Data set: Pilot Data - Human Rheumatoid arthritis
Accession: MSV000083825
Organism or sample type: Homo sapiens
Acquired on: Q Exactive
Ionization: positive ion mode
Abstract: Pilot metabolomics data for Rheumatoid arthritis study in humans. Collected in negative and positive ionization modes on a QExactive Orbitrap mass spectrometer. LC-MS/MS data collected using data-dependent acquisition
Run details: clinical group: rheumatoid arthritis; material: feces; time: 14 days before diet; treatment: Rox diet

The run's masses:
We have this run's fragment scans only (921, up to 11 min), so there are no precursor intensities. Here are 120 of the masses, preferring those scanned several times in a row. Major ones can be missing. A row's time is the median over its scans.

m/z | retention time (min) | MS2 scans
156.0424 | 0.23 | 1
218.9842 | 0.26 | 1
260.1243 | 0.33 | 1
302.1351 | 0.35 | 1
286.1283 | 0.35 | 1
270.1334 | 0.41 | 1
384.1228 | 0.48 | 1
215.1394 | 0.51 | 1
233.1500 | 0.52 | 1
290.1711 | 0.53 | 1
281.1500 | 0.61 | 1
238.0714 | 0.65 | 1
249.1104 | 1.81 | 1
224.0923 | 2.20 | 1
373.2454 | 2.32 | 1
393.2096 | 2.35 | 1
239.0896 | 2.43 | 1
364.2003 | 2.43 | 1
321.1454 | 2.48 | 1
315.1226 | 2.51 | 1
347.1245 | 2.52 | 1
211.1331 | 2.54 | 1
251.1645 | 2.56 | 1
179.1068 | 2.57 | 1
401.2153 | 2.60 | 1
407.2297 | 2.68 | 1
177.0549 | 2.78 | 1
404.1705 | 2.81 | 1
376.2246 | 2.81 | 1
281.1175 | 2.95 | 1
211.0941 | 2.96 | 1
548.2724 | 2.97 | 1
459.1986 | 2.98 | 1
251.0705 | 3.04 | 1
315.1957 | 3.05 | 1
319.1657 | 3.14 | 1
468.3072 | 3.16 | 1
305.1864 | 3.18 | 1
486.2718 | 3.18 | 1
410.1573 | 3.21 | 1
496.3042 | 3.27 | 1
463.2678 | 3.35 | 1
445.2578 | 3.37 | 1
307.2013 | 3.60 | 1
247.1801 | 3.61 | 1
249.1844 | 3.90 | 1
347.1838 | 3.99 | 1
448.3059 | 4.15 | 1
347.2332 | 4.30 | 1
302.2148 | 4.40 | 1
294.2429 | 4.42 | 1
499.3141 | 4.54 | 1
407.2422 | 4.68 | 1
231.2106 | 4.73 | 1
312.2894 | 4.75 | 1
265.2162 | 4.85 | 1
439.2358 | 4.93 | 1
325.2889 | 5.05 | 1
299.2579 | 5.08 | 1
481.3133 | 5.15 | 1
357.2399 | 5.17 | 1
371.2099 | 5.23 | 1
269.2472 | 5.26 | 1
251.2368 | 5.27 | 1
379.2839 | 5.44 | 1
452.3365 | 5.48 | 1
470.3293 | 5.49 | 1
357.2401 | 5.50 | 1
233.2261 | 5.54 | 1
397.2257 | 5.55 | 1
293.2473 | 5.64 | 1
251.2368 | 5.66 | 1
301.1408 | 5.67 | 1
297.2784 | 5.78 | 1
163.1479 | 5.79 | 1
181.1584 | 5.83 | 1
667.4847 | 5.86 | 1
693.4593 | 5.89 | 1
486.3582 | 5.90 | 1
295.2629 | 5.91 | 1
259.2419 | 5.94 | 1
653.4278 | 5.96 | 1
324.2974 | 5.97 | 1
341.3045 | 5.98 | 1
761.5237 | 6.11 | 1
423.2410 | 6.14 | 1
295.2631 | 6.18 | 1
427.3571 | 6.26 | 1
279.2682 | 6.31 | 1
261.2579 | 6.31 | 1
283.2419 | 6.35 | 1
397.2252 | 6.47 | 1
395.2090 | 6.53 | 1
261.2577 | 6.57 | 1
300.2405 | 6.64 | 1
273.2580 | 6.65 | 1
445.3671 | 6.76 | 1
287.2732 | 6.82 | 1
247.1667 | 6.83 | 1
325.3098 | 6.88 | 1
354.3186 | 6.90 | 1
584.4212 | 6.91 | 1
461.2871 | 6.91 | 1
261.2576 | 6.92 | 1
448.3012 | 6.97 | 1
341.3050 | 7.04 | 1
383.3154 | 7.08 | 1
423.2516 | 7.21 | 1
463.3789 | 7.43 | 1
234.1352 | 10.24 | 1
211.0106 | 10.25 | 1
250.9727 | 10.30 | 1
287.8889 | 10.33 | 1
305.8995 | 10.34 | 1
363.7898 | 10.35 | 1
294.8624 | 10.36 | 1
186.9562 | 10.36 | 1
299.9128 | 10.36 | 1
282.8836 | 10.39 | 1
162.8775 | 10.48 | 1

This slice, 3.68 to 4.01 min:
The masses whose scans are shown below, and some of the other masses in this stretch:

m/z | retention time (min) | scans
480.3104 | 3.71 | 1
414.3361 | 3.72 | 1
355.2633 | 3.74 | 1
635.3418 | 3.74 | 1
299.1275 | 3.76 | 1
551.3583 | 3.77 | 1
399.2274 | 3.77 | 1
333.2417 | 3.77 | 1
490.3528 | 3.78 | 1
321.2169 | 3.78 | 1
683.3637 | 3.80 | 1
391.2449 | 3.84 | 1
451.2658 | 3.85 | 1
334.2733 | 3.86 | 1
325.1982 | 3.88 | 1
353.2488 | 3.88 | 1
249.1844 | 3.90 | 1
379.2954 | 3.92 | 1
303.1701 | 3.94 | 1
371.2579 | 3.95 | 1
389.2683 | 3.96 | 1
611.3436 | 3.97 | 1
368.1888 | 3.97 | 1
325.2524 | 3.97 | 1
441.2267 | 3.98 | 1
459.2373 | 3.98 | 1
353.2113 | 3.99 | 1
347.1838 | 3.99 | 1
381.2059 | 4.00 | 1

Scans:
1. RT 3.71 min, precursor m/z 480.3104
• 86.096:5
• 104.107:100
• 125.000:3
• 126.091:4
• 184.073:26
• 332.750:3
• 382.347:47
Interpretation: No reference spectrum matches. Formula: undetermined. By mass alone: 104.107 C5H14NO+, 86.096 C5H12N+. Possible markers: 104.107 (choline).

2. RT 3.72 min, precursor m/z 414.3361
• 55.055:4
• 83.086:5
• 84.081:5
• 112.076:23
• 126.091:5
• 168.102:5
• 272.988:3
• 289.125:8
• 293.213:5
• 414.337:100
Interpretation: Composition C27H44NO2+; not identified further. Estimated probability 0.90. Likely class: Steroids and steroid derivatives.
Candidates for C27H43NO2 [M+H]+, with the chance of each: 31% CC(C)CCCC(C)C1CCC2C3CC(=O)C4=CNC(=O)CCC4(C)C3CCC12C; 19% CC(C)CCCC(C)C1CCC2C3CC(=O)C4=CC(=NO)CCC4(C)C3CCC12C; 10% CC(CC1CCN(C)C1=O)C1CCC2C3CC=C4CC(O)CCC4(C)C3CCC12C; 6% CC(C)CCC1OC2CC3C4CCC5=CC(=O)CC(N)C5(C)C4CCC3(C)C2C1C; 34% none of these
Peaks: 55.055: C4H7+; 83.086: C6H11+; 84.081: C5H10N+; 112.076: C6H10NO+; 126.091: C7H12NO+; 168.102: C9H14NO2+; 414.337: C27H44NO2+ (precursor)

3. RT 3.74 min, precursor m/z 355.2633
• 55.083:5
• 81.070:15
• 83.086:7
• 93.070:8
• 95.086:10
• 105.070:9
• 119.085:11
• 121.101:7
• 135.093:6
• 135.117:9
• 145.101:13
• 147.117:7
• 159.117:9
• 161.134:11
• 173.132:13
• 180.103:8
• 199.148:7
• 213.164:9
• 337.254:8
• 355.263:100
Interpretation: Tentatively CC(CCC(=O)O)C1CCC2C3CC(=O)C4CC(O)CCC4(C)C3CCC12C or a related isomer (C24H38O4, [M+H-2H2O]+). Estimated probability 0.62. Likely class: Steroids and steroid derivatives.
Candidates for C24H38O4 [M+H-2H2O]+, with the chance of each: 13% CC(CCC(=O)O)C1CCC2C3CC(=O)C4CC(O)CCC4(C)C3CCC12C; 12% 3a,7k-chenodeoxy-cholic-acid, CC(CCC(=O)O)C1CCC2C3C(=O)CC4CC(O)CCC4(C)C3CCC12C; 75% none of these
Peaks: 81.070: C6H9+; 83.086: C6H11+; 93.070: C7H9+; 95.086: C7H11+; 105.070: C8H9+; 119.085: C9H11+; 121.101: C9H13+; 135.117: C10H15+; 145.101: C11H13+; 147.117: C11H15+; 159.117: C12H15+; 173.132: C13H17+; 199.148: C15H19+; 213.164: C16H21+; 355.263: C24H35O2+ (precursor)

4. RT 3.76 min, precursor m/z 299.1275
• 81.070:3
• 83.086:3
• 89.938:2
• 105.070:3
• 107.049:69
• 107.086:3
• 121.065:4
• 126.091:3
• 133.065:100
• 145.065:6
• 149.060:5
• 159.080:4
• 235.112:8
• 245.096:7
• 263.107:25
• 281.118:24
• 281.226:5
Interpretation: Putatively Enterolactone (C18H18O4, [M+H]+): O=C1OCC(Cc2cccc(O)c2)C1Cc1cccc(O)c1. (Furanoid lignans).
Peaks: 105.070: C8H9+; 107.049: C7H7O+; 121.065: C8H9O+; 133.065: C9H9O+; 145.065: C10H9O+; 149.060: C9H9O2+; 159.080: C11H11O+; 235.112: C17H15O+ (loss of CH2O2 + H2O); 245.096: C18H13O+ (loss of 3 H2O); 263.107: C18H15O2+ (loss of 2 H2O); 281.118: C18H17O3+ (loss of H2O)

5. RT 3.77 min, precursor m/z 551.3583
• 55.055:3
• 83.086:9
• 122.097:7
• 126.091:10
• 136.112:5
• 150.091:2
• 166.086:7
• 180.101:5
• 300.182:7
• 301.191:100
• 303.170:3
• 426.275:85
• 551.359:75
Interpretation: Tentative composition C32H47N4O4+. Estimated probability 0.50.
Peaks: 83.086: C6H11+; 122.097: C8H12N+; 126.091: C7H12NO+; 136.112: C9H14N+; 166.086: C9H12NO2+; 180.101: C10H14NO2+; 301.191: C18H25N2O2+; 426.275: C25H36N3O3+; 551.359: C32H47N4O4+ (precursor)

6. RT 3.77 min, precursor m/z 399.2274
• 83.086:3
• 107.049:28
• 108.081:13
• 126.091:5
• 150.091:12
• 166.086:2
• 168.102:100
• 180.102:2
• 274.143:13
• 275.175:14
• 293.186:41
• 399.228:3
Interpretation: Likely formula C23H30N2O4 ([M+H]+, ion C23H31N2O4+). Estimated probability 0.85.
Peaks: 107.049: C7H7O+; 108.081: C7H10N+; 126.091: C7H12NO+; 150.091: C9H12NO+; 168.102: C9H14NO2+; 274.143: C16H20NO3+; 275.175: C16H23N2O2+; 293.186: C16H25N2O3+; 399.228: C23H31N2O4+ (precursor)

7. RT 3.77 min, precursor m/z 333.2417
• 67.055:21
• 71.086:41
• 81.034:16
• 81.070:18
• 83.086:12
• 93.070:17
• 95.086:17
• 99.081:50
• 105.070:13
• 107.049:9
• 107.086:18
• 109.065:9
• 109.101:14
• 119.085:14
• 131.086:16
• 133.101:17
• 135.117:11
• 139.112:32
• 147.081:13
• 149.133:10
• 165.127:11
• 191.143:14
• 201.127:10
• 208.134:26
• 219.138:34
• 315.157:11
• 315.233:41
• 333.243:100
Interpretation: Composition C21H33O3+; not identified further. Estimated probability 0.98.
Peaks: 67.055: C5H7+; 71.086: C5H11+; 81.034: C5H5O+; 81.070: C6H9+; 83.086: C6H11+; 93.070: C7H9+; 95.086: C7H11+; 99.081: C6H11O+; 105.070: C8H9+; 107.049: C7H7O+; 107.086: C8H11+; 109.065: C7H9O+; 109.101: C8H13+; 119.085: C9H11+; 131.086: C10H11+; 133.101: C10H13+; 135.117: C10H15+; 139.112: C9H15O+; 147.081: C10H11O+; 149.133: C11H17+; 165.127: C11H17O+; 191.143: C13H19O+; 201.127: C14H17O+; 219.138: C14H19O2+; 333.243: C21H33O3+ (precursor)

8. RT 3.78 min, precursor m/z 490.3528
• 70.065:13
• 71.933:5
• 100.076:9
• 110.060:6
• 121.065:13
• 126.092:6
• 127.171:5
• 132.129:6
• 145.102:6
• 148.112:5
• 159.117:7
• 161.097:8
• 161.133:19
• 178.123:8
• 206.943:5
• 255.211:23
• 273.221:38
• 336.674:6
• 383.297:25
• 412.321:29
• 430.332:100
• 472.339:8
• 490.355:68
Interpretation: Composition C29H48NO5+; not identified further. Estimated probability 0.99. Likely class: Steroids and steroid derivatives.
Peaks: 70.065: C4H8N+; 100.076: C5H10NO+; 110.060: C6H8NO+; 121.065: C8H9O+; 126.092: C7H12NO+; 145.102: C11H13+; 148.112: C10H14N+; 159.117: C12H15+; 161.097: C11H13O+; 161.133: C12H17+; 178.123: C11H16NO+; 255.211: C19H27+; 273.221: C19H29O+; 412.321: C27H42NO2+ (loss of C2H6O3); 430.332: C27H44NO3+ (loss of C2H4O2); 490.355: C29H48NO5+ (precursor)

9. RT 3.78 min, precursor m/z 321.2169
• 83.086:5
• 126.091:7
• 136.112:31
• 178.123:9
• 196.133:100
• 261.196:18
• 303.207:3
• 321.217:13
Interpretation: Tentative composition C18H29N2O3+. Estimated probability 0.81.
Peaks: 83.086: C6H11+; 126.091: C7H12NO+; 136.112: C9H14N+; 178.123: C11H16NO+; 196.133: C11H18NO2+; 261.196: C16H25N2O+ (loss of C2H4O2); 321.217: C18H29N2O3+ (precursor)

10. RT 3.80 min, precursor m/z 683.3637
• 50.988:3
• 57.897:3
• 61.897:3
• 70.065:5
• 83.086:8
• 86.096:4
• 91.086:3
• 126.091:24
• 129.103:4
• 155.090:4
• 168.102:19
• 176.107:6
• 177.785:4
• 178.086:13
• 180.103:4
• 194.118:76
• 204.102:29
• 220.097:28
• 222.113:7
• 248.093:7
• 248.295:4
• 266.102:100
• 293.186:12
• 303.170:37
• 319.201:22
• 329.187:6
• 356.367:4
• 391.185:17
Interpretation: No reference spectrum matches. Formula: undetermined. By mass alone: 168.102 C9H14NO2+, 126.091 C7H12NO+, 83.086 C6H11+.

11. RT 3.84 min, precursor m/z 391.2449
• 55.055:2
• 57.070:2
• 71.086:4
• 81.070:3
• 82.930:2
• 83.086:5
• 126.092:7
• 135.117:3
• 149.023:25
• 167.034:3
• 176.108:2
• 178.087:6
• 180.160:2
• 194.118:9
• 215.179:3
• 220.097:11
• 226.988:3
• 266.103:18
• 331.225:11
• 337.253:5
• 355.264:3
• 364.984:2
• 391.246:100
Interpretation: Tentative composition C21H36NaO5+. This spectrum alone may not be enough to confirm it.

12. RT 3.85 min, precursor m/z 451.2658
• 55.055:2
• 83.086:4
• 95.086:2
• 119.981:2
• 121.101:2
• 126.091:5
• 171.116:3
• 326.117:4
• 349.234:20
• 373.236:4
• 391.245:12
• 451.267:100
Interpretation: Likely formula C23H40O7 ([M+Na]+, ion C23H40NaO7+). A better scan would help confirm this. Estimated probability 0.87.
Peaks: 55.055: C4H7+; 83.086: C6H11+; 95.086: C7H11+; 119.981: C4HNaO3+•; 121.101: C9H13+; 349.234: C19H34NaO4+; 373.236: C21H34NaO4+ (loss of C2H6O3); 391.245: C21H36NaO5+ (loss of C2H4O2); 451.267: C23H40NaO7+ (precursor)

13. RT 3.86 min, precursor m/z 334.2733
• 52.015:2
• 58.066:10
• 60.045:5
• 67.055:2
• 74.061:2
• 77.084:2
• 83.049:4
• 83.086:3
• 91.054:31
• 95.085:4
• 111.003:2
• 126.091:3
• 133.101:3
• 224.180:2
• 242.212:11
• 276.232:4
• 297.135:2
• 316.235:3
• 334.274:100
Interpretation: Likely formula C21H36NO2 ([M]+, ion C21H36NO2+). Estimated probability 0.91. Likely class: Benzene and substituted derivatives.
Candidates for C21H36NO2 [M]+, with the chance of each: 20% C[N+](C)(CCCCCCCCCCCC(=O)O)Cc1ccccc1 (in silico); 80% none of these
Peaks: 58.066: C3H8N+; 60.045: C2H6NO+; 67.055: C5H7+; 74.061: C3H8NO+; 83.049: C5H7O+; 83.086: C6H11+; 91.054: C7H7+; 95.085: C7H11+; 126.091: C7H12NO+; 133.101: C10H13+; 242.212: C14H28NO2+ (loss of C7H8); 276.232: C18H30NO+ (loss of C3H6O); 334.274: C21H36NO2+ (precursor)

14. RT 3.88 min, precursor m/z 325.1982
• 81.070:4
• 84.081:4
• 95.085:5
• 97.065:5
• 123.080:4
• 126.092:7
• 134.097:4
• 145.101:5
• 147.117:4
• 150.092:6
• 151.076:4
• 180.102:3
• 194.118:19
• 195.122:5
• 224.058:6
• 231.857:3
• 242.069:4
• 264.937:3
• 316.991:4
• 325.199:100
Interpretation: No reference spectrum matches. Formula: undetermined. By mass alone: 147.117 C11H15+, 134.097 C9H12N+, 123.080 C8H11O+, 97.065 C6H9O+, 95.085 C7H11+, 84.081 C5H10N+, 81.070 C6H9+. Possible markers: 84.081 (lysine or pipecolate immonium).

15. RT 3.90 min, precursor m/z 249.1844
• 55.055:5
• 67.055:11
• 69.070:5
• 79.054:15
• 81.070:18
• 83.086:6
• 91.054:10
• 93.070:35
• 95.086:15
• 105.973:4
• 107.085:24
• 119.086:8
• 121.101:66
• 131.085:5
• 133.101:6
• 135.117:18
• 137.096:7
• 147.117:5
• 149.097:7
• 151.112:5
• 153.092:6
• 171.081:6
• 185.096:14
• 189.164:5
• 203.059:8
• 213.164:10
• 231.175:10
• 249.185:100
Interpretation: Composition C16H25O2+; not identified further. Estimated probability 1.00.
Peaks: 55.055: C4H7+; 67.055: C5H7+; 69.070: C5H9+; 79.054: C6H7+; 81.070: C6H9+; 83.086: C6H11+; 91.054: C7H7+; 93.070: C7H9+; 95.086: C7H11+; 107.085: C8H11+; 119.086: C9H11+; 121.101: C9H13+; 131.085: C10H11+; 133.101: C10H13+; 135.117: C10H15+; 137.096: C9H13O+; 147.117: C11H15+; 149.097: C10H13O+; 151.112: C10H15O+ (loss of C6H10O); 153.092: C9H13O2+ (loss of C7H12); 189.164: C14H21+ (loss of C2H4O2); 213.164: C16H21+ (loss of 2 H2O); 231.175: C16H23O+ (loss of H2O); 249.185: C16H25O2+ (precursor)

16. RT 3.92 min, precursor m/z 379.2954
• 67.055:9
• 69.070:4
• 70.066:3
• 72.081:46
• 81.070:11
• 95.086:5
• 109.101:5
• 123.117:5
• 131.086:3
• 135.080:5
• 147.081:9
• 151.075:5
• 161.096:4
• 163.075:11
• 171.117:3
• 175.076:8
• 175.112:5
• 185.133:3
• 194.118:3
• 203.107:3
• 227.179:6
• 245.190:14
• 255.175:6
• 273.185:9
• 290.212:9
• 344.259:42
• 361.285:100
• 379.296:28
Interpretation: Likely formula C22H38N2O3 ([M+H]+, ion C22H39N2O3+). Estimated probability 0.88.
Peaks: 67.055: C5H7+; 69.070: C5H9+; 72.081: C4H10N+; 81.070: C6H9+; 95.086: C7H11+; 109.101: C8H13+; 123.117: C9H15+; 135.080: C9H11O+; 147.081: C10H11O+; 151.075: C9H11O2+; 163.075: C10H11O2+; 175.076: C11H11O2+; 175.112: C12H15O+; 245.190: C17H25O+; 290.212: C18H28NO2+ (loss of C4H11NO); 344.259: C22H34NO2+ (loss of H2O + NH3); 361.285: C22H37N2O2+ (loss of H2O); 379.296: C22H39N2O3+ (precursor)

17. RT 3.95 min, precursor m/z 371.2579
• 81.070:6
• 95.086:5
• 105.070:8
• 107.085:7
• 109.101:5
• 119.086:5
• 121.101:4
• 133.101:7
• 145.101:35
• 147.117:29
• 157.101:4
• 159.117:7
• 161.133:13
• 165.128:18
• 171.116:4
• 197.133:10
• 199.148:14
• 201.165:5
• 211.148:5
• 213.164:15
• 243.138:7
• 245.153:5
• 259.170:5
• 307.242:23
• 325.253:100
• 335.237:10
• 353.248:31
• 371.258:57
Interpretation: Composition C24H35O3+; not identified further. Estimated probability 1.00. Likely class: Steroids and steroid derivatives.
Peaks: 81.070: C6H9+; 95.086: C7H11+; 105.070: C8H9+; 107.085: C8H11+; 109.101: C8H13+; 119.086: C9H11+; 121.101: C9H13+; 133.101: C10H13+; 145.101: C11H13+; 147.117: C11H15+; 159.117: C12H15+; 161.133: C12H17+; 165.128: C11H17O+; 197.133: C15H17+; 199.148: C15H19+; 201.165: C15H21+; 211.148: C16H19+; 213.164: C16H21+; 243.138: C16H19O2+; 245.153: C16H21O2+; 259.170: C17H23O2+; 307.242: C23H31+ (loss of CH2O2 + H2O); 325.253: C23H33O+ (loss of CH2O2); 335.237: C24H31O+ (loss of 2 H2O); 353.248: C24H33O2+ (loss of H2O); 371.258: C24H35O3+ (precursor)

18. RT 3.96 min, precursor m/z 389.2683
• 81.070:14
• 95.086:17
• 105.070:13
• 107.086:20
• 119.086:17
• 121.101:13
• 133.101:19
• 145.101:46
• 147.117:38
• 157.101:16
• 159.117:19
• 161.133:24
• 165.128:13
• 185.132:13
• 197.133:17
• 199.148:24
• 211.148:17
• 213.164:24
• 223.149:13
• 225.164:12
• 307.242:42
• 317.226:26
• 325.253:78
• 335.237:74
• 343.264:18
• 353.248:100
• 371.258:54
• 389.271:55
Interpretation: Composition C24H37O4+; not identified further. Estimated probability 0.98. Likely class: Steroids and steroid derivatives. A better scan would help confirm this.
Peaks: 81.070: C6H9+; 95.086: C7H11+; 105.070: C8H9+; 107.086: C8H11+; 119.086: C9H11+; 121.101: C9H13+; 133.101: C10H13+; 145.101: C11H13+; 147.117: C11H15+; 157.101: C12H13+; 159.117: C12H15+; 161.133: C12H17+; 165.128: C11H17O+; 185.132: C14H17+; 197.133: C15H17+; 199.148: C15H19+; 211.148: C16H19+; 213.164: C16H21+; 225.164: C17H21+; 307.242: C23H31+; 317.226: C24H29+; 325.253: C23H33O+ (loss of CH2O2 + H2O); 335.237: C24H31O+ (loss of 3 H2O); 343.264: C23H35O2+ (loss of CH2O2); 353.248: C24H33O2+ (loss of 2 H2O); 371.258: C24H35O3+ (loss of H2O); 389.271: C24H37O4+ (precursor)

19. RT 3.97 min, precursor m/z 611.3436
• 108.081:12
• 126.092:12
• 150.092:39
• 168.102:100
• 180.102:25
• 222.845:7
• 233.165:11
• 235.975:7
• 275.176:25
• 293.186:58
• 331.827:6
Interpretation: Likely formula C33H46N4O7 ([M+H]+, ion C33H47N4O7+). Estimated probability 0.84. Likely class: Tetrapyrroles and derivatives.
Peaks: 108.081: C7H10N+; 126.092: C7H12NO+; 150.092: C9H12NO+; 168.102: C9H14NO2+; 180.102: C10H14NO2+; 233.165: C14H21N2O+; 275.176: C16H23N2O2+; 293.186: C16H25N2O3+

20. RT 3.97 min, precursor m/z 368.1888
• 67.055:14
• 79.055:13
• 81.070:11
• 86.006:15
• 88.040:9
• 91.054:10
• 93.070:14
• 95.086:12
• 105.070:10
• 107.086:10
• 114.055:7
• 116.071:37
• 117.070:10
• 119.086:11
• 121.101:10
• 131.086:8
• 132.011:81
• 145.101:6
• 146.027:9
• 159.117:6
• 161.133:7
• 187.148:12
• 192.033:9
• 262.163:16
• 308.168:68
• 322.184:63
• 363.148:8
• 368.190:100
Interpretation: Likely formula C19H29NO4S ([M+H]+, ion C19H30NO4S+). Estimated probability 0.91.
Peaks: 67.055: C5H7+; 79.055: C6H7+; 81.070: C6H9+; 86.006: C3H4NS+; 88.040: C3H6NO2+; 91.054: C7H7+; 93.070: C7H9+; 95.086: C7H11+; 105.070: C8H9+; 107.086: C8H11+; 114.055: C5H8NO2+; 116.071: C5H10NO2+; 117.070: C9H9+; 119.086: C9H11+; 121.101: C9H13+; 131.086: C10H11+; 132.011: C4H6NO2S+; 145.101: C11H13+; 146.027: C5H8NO2S+; 159.117: C12H15+; 161.133: C12H17+; 187.148: C14H19+; 192.033: C6H10NO4S+; 262.163: C16H24NS+; 308.168: C17H26NO2S+ (loss of C2H4O2); 322.184: C18H28NO2S+ (loss of CH2O2); 368.190: C19H30NO4S+ (precursor)

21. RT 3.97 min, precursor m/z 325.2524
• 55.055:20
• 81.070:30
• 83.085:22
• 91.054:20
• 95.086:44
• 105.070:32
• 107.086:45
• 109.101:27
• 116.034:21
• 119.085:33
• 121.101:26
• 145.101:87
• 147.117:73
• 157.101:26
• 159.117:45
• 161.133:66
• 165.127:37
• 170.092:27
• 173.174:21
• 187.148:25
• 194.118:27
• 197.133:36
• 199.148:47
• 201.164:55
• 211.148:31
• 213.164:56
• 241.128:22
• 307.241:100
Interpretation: Composition C23H33O+; not identified further. Estimated probability 0.99.
Peaks: 55.055: C4H7+; 81.070: C6H9+; 83.085: C6H11+; 91.054: C7H7+; 95.086: C7H11+; 105.070: C8H9+; 107.086: C8H11+; 109.101: C8H13+; 119.085: C9H11+; 121.101: C9H13+; 145.101: C11H13+; 147.117: C11H15+; 157.101: C12H13+; 159.117: C12H15+; 161.133: C12H17+; 165.127: C11H17O+; 187.148: C14H19+; 197.133: C15H17+; 199.148: C15H19+; 201.164: C15H21+; 211.148: C16H19+; 213.164: C16H21+; 307.241: C23H31+ (loss of H2O)

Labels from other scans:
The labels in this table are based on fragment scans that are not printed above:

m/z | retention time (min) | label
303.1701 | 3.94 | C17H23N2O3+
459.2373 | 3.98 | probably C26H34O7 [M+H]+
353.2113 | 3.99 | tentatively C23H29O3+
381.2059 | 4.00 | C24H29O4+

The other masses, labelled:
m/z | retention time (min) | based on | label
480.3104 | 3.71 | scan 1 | unlabelled
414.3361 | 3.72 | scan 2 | C27H44NO2+
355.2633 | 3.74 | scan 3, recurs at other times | tentatively CC(CCC(=O)O)C1CCC2C3CC(=O)C4CC(O)CCC4(C)C3CCC12C or an isomer, C24H38O4 [M+H-2H2O]+ (perhaps background, or a peak's tail)
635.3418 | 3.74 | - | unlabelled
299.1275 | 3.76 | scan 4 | putatively Enterolactone, C18H18O4 [M+H]+
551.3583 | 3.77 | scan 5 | tentatively C32H47N4O4+
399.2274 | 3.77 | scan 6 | probably C23H30N2O4 [M+H]+
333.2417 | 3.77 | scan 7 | C21H33O3+
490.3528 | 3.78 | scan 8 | C29H48NO5+
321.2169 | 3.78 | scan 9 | tentatively C18H29N2O3+
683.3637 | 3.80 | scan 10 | unlabelled
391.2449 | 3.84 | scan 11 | tentatively C21H36NaO5+
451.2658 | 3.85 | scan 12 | probably C23H40O7 [M+Na]+
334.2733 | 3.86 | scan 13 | probably C21H36NO2 [M]+
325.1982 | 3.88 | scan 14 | unlabelled
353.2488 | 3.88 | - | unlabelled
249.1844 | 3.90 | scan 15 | C16H25O2+
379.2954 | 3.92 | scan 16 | probably C22H38N2O3 [M+H]+
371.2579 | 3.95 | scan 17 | C24H35O3+
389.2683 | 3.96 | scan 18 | probably C24H37O4+
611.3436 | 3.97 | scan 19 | probably C33H46N4O7 [M+H]+
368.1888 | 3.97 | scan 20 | probably C19H29NO4S [M+H]+
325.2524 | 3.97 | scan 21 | C23H33O+
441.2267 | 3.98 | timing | probably [M+H-H2O]+ of the molecule that gives 459.2373 (C26H34O7)
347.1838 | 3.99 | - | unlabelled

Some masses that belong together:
- At 3.98 min, 2 masses probably come from one molecule, C26H34O7: 459.2373 [M+H]+ and 441.2267 [M+H-H2O]+.